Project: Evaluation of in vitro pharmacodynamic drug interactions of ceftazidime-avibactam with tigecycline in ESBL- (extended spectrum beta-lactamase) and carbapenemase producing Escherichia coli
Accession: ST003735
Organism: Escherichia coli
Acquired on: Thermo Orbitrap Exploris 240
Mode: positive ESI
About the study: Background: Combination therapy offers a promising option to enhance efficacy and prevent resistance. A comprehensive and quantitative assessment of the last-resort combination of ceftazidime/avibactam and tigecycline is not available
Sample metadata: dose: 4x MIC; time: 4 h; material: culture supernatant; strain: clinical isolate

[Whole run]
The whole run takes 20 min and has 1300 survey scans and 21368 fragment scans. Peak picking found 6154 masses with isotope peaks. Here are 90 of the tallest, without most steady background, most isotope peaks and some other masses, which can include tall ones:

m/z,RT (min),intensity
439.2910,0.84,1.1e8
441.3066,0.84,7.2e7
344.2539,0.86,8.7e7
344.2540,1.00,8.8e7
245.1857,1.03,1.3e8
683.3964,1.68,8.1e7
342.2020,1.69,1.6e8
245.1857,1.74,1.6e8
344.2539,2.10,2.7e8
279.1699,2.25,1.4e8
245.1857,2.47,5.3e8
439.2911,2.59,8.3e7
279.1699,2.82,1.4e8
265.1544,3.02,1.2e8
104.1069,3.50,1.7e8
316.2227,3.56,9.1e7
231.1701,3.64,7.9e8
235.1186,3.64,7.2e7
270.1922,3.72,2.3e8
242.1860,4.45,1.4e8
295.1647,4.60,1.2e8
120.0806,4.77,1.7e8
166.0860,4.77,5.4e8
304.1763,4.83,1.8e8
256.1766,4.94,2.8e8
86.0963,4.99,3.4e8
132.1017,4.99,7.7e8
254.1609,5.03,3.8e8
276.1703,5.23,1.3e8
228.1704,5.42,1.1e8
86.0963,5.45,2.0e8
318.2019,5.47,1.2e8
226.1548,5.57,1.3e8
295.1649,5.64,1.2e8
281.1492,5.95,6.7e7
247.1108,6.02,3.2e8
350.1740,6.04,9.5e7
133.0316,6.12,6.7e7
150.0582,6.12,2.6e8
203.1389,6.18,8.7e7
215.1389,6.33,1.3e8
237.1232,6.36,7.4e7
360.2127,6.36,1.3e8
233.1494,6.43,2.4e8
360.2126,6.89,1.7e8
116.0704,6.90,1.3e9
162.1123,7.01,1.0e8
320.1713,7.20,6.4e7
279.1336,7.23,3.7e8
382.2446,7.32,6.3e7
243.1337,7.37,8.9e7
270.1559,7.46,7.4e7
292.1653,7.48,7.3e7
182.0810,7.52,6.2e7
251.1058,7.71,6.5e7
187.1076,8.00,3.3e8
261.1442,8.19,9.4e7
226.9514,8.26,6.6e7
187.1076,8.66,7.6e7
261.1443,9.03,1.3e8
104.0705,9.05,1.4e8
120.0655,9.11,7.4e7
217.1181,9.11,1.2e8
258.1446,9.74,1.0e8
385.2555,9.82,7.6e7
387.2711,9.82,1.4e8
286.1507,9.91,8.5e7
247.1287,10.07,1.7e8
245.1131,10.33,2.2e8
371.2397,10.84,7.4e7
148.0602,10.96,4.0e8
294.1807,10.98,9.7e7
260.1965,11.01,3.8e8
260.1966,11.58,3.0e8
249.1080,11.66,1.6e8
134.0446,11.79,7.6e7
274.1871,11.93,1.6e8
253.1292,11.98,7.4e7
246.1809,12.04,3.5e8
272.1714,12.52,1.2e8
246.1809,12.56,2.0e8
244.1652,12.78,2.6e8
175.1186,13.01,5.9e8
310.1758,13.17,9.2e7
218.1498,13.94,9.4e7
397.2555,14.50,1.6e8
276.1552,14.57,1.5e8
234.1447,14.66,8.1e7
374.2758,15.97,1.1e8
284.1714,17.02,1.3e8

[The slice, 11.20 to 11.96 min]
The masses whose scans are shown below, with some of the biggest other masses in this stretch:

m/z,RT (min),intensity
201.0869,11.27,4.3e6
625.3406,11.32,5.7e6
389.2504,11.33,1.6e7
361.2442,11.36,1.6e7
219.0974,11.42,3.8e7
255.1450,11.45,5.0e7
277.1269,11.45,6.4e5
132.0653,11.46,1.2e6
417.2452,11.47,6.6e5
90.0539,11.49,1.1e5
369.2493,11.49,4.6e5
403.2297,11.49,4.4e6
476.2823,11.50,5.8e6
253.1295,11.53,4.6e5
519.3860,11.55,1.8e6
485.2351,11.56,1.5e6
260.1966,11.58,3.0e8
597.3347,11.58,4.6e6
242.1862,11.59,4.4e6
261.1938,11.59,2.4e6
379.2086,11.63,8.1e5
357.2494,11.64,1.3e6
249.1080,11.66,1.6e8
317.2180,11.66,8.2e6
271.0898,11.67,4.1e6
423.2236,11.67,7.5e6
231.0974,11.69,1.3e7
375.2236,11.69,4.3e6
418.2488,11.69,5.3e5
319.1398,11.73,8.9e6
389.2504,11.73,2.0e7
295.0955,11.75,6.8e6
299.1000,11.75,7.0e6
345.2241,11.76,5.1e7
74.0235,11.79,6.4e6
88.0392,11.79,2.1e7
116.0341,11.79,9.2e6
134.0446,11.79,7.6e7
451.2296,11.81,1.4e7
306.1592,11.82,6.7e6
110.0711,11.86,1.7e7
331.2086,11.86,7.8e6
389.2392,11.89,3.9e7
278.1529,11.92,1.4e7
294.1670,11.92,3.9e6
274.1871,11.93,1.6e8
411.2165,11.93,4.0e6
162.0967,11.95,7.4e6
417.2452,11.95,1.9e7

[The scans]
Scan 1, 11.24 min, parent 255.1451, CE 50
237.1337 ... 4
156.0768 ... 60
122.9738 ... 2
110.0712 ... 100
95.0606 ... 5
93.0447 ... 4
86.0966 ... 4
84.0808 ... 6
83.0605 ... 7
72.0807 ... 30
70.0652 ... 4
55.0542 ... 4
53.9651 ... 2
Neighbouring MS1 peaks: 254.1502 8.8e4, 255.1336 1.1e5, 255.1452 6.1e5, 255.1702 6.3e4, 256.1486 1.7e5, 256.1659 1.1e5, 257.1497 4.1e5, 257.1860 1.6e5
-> Likely valylhistidine, CC(C)C(N)C(=O)NC(Cc1cnc[nH]1)C(=O)O or a close isomer (C11H18N4O3, [M+H]+). Confidence 0.73. Class: Carboxylic acids and derivatives.

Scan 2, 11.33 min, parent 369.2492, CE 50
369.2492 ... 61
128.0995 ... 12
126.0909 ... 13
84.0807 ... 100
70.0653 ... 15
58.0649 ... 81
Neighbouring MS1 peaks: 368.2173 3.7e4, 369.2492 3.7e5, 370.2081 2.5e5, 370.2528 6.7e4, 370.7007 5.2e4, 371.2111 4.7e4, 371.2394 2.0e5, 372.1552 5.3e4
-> Tentative composition C18H33N4O4+. Confidence 0.77.

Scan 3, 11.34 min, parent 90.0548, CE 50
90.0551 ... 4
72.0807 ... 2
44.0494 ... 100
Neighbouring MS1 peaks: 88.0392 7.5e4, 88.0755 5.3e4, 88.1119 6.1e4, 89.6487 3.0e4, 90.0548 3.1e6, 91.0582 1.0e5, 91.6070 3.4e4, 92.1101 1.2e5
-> Ion C3H8NO2+, likely [M+H]+ of C3H7NO2; structure open. Confidence 0.99. Class: Carboxylic acids and derivatives.
Candidates for C3H7NO2 [M+H]+, with the chance of each:
  Alanine, CC(N)C(=O)O (0.26)
  Sarcosine, CNCC(=O)O (0.13)
  not listed (0.61)

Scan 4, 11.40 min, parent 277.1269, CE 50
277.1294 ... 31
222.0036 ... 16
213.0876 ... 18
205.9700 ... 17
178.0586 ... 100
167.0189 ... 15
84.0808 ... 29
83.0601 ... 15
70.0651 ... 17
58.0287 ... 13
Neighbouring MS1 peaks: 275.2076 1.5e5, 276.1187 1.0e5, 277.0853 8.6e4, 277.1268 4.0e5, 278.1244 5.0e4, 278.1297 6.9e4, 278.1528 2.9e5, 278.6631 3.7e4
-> Elutes with scan 1, and the two masses fit one molecule, C11H18N4O3, as [M+H]+ there and [M+Na]+ here. That would make the ion C11H18N4NaO3+.

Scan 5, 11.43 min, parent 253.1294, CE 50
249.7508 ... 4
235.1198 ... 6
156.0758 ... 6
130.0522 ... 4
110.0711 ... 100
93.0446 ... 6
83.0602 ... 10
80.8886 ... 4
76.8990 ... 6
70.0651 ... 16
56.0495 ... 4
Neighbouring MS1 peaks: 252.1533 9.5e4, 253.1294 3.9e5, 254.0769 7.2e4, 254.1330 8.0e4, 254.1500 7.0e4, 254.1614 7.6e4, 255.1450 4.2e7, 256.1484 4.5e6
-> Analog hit: Histidinyl-Isoleucine | CCC(C)C(NC(=O)C(N)Cc1c[nH]cn1)C(=O)O | [M+H]+ | delta -16.0313 | -CH4. (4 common, 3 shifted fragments) Ion C11H17N4O3+, neutral C11H16N4O3. Treat the relationship as a lead only.

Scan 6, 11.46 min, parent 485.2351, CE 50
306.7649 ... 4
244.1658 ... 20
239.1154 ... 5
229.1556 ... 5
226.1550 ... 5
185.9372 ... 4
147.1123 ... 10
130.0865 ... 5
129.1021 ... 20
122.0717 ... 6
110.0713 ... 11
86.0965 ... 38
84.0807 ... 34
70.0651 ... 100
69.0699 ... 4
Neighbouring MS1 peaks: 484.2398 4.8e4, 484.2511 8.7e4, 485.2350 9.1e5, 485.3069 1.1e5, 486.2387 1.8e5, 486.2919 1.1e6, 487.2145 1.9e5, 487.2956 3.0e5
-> Ion C20H33N6O8+, likely [M+H]+ of C20H32N6O8; structure open. Confidence 0.92. Class: Polypeptides. This scan alone may not settle the call.

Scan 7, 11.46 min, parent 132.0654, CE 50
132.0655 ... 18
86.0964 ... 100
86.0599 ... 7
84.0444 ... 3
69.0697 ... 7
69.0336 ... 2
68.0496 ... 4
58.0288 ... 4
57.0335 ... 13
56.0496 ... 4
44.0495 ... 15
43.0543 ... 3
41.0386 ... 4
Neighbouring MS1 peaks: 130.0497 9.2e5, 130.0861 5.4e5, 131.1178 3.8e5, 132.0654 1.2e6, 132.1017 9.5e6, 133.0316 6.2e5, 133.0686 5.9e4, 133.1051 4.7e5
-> Composition C5H10NO3+; not identified further. Some main peaks are unassigned, so the spectrum may be mixed. The spectrum may be mixed.

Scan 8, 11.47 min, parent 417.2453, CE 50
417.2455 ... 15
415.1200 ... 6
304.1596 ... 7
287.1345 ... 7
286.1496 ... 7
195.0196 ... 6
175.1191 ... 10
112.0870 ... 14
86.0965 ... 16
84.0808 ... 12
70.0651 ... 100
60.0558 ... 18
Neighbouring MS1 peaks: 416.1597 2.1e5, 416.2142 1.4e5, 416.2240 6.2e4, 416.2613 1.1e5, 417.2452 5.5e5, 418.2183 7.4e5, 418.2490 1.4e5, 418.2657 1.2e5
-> Tentatively Arg-Ile-Glu, CCC(C)C(NC(=O)C(N)CCCN=C(N)N)C(=O)NC(CCC(=O)O)C(=O)O or a related isomer (C17H32N6O6, [M+H]+). Confidence 0.51.

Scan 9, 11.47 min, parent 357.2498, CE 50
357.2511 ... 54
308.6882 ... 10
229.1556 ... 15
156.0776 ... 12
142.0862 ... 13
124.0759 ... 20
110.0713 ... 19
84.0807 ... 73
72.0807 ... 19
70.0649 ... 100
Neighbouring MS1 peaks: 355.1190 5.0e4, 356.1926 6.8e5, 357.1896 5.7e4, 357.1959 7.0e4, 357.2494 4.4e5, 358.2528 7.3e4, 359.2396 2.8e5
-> Ion C17H33N4O4+, likely [M+H]+ of C17H32N4O4; structure open. Confidence 0.74.

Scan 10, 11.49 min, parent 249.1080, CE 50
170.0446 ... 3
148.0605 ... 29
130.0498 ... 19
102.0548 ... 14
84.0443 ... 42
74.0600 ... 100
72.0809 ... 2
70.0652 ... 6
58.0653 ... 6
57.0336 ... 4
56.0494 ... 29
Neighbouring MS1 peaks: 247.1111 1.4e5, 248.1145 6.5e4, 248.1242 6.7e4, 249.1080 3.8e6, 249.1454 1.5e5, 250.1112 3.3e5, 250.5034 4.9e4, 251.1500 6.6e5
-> Likely Thr-Glu, CC(O)C(N)C(=O)NC(CCC(=O)O)C(=O)O or a close isomer (C9H16N2O6, [M+H]+). Confidence 0.72. Class: Carboxylic acids and derivatives.

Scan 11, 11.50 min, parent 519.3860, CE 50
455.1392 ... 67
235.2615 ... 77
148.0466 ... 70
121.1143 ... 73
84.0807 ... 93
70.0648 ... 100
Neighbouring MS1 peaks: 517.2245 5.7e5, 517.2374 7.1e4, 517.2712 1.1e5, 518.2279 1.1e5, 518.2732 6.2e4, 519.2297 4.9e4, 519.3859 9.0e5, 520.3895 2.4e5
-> Ion C24H51N6O6+, likely [2M+H]+ of C12H25N3O3; structure open. Confidence 0.88. Class: Carboxylic acids and derivatives. This ion alone may not settle the call.

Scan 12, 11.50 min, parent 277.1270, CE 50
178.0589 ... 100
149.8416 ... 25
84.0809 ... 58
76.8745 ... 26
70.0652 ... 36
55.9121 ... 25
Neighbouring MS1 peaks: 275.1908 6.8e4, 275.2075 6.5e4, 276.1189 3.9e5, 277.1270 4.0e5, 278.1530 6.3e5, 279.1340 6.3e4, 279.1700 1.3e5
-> This mass peaks at the same time as that of scan 1, and the two masses fit one molecule, C11H18N4O3, as [M+H]+ there and [M+Na]+ here. The ion is then C11H18N4NaO3+.

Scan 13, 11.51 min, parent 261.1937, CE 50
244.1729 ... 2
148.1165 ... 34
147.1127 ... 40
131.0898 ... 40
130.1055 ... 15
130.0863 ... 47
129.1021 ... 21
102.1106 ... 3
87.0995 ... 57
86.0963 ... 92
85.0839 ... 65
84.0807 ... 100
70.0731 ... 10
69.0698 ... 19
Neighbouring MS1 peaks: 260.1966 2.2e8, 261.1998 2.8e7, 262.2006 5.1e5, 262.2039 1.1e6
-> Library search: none. No confident formula. Small ions: 147.1127 C6H15N2O2+, 130.0863 C6H12NO2+, 129.1021 C6H13N2O+, 86.0963 C5H12N+, 84.0807 C5H10N+. The spectrum may be mixed.

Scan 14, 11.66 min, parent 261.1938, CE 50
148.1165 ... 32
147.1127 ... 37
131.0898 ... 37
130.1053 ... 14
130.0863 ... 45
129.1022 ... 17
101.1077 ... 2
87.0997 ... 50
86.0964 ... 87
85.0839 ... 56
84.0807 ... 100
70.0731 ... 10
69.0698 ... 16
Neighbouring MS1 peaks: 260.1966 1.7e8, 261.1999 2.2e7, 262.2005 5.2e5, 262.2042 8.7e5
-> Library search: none. No confident formula. Small ions: 147.1127 C6H15N2O2+, 130.0863 C6H12NO2+, 129.1022 C6H13N2O+, 86.0964 C5H12N+, 84.0807 C5H10N+. The spectrum may be mixed.

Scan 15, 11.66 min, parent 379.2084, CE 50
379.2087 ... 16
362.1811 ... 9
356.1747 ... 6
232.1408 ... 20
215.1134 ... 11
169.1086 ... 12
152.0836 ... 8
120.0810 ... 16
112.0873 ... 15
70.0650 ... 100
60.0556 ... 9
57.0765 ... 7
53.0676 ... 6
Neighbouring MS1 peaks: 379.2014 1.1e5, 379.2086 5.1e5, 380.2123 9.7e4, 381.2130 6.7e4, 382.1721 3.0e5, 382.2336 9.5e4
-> Tentatively Arg-Gly-Phe, NC(N)=NCCCC(N)C(=O)NCC(=O)NC(Cc1ccccc1)C(=O)O or a related isomer (C17H26N6O4, [M+H]+). Confidence 0.66. Class: Polypeptides.

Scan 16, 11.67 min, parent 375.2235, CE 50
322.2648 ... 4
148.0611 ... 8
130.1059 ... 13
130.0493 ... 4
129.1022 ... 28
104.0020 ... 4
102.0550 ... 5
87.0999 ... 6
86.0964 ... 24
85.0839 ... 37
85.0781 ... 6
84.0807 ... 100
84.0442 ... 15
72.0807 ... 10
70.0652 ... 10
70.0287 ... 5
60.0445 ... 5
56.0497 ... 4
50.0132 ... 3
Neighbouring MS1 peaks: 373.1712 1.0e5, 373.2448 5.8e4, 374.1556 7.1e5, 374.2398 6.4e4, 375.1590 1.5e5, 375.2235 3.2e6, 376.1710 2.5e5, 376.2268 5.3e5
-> Ion C16H31N4O6+, likely [M+H]+ of C16H30N4O6; structure open. Confidence 0.86.

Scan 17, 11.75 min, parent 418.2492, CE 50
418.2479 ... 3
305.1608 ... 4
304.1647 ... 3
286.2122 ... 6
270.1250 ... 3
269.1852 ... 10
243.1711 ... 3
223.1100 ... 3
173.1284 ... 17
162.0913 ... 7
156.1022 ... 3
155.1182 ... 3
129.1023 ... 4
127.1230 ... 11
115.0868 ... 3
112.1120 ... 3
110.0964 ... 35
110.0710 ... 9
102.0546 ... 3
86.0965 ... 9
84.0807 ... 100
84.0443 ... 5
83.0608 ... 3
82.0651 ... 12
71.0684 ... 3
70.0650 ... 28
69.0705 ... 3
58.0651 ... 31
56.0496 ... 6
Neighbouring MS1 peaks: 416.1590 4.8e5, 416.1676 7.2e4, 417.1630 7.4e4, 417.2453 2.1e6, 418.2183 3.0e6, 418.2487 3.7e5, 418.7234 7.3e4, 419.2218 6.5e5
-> Ion C17H33N6O6+, likely [M+H]+ of C17H32N6O6; structure open. Confidence 0.84. Class: Polypeptides. The selected precursor is its M+1 isotope peak. The spectrum may be mixed.

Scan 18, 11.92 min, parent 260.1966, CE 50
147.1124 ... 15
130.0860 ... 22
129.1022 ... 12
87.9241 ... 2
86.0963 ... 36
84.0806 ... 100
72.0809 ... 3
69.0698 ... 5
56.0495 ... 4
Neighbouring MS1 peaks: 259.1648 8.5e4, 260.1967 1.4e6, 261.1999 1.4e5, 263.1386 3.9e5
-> This mass peaks at the same time as that of scan 11, and the two masses fit one molecule, C12H25N3O3, as [2M+H]+ there and [M+H]+ here. Level 2: H-Lys-Leu-OH | C12H25N3O3 | [M+H]+ | CC(C)CC(NC(=O)C(N)CCCCN)C(=O)O Ambiguous: isoleucyl-lysine (CCC(C)C(N)C(=O)NC(CCCCN)C(=O)O) fits too. Belongs to Organic acids and derivatives / Carboxylic acids and derivatives.

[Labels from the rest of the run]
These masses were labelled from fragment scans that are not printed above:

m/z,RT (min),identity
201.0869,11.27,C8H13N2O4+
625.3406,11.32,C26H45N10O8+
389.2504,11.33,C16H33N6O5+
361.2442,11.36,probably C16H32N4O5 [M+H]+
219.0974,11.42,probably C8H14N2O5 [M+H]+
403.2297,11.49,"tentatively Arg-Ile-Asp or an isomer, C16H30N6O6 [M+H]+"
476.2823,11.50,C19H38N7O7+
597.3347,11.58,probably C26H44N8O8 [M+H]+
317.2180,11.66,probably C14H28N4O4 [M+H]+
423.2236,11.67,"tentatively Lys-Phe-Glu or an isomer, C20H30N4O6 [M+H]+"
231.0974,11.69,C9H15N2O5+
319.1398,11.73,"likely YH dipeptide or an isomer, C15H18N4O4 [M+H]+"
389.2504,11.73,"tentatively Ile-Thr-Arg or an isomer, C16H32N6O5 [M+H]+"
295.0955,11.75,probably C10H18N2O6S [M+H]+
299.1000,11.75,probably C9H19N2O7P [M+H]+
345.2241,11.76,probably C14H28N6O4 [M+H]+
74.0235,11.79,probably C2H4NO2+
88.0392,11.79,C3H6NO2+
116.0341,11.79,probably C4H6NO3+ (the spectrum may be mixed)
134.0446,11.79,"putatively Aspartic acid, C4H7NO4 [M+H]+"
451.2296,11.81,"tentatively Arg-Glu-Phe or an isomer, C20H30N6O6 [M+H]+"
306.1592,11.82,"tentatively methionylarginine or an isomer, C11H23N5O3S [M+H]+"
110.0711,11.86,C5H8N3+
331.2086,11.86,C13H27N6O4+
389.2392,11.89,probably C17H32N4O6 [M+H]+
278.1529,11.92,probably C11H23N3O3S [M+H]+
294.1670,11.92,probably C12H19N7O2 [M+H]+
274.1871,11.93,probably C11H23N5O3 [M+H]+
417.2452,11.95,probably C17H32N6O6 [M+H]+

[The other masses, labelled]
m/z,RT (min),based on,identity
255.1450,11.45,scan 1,"likely valylhistidine or an isomer, C11H18N4O3 [M+H]+"
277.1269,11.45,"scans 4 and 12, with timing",probably [M+Na]+ of the molecule that gives 255.1450 (likely valylhistidine or an isomer)
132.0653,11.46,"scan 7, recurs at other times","probably C5H10NO3+ (the spectrum may be mixed) (perhaps background, or a peak's tail)"
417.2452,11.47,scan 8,"tentatively Arg-Ile-Glu or an isomer, C17H32N6O6 [M+H]+"
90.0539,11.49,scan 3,probably C3H7NO2 [M+H]+
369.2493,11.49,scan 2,tentatively C18H33N4O4+
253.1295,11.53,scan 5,probably C11H16N4O3 [M+H]+
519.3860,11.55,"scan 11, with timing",probably [2M+H]+ of the molecule that gives 260.1966 (putatively H-Lys-Leu-OH or an isomer)
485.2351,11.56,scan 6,probably C20H32N6O8 [M+H]+
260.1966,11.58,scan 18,"putatively H-Lys-Leu-OH or an isomer, C12H25N3O3 [M+H]+"
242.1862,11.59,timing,probably [M+H-H2O]+ of the molecule that gives 260.1966 (putatively H-Lys-Leu-OH or an isomer)
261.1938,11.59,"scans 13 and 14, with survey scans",probably an isotope peak of 260.1966
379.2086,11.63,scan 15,"tentatively Arg-Gly-Phe or an isomer, C17H26N6O4 [M+H]+"
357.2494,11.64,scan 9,probably C17H32N4O4 [M+H]+
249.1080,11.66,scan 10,"likely Thr-Glu or an isomer, C9H16N2O6 [M+H]+"
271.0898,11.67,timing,probably [M+Na]+ of the molecule that gives 249.1080 (likely Thr-Glu or an isomer)
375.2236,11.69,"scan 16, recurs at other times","probably C16H30N4O6 [M+H]+ (perhaps background, or a peak's tail)"
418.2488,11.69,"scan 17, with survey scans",probably an isotope peak of 417.2453
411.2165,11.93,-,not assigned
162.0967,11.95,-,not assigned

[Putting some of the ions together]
- At 11.45 min, 2 masses probably come from one molecule, likely valylhistidine or an isomer (C11H18N4O3): 255.1450 [M+H]+ and 277.1269 [M+Na]+.
- At 11.58 min, 3 masses probably come from one molecule, putatively H-Lys-Leu-OH or an isomer (C12H25N3O3): 260.1966 [M+H]+, 242.1862 [M+H-H2O]+ and 519.3860 [2M+H]+.
- At 11.66 min, 2 masses probably come from one molecule, likely Thr-Glu or an isomer (C9H16N2O6): 249.1080 [M+H]+ and 271.0898 [M+Na]+.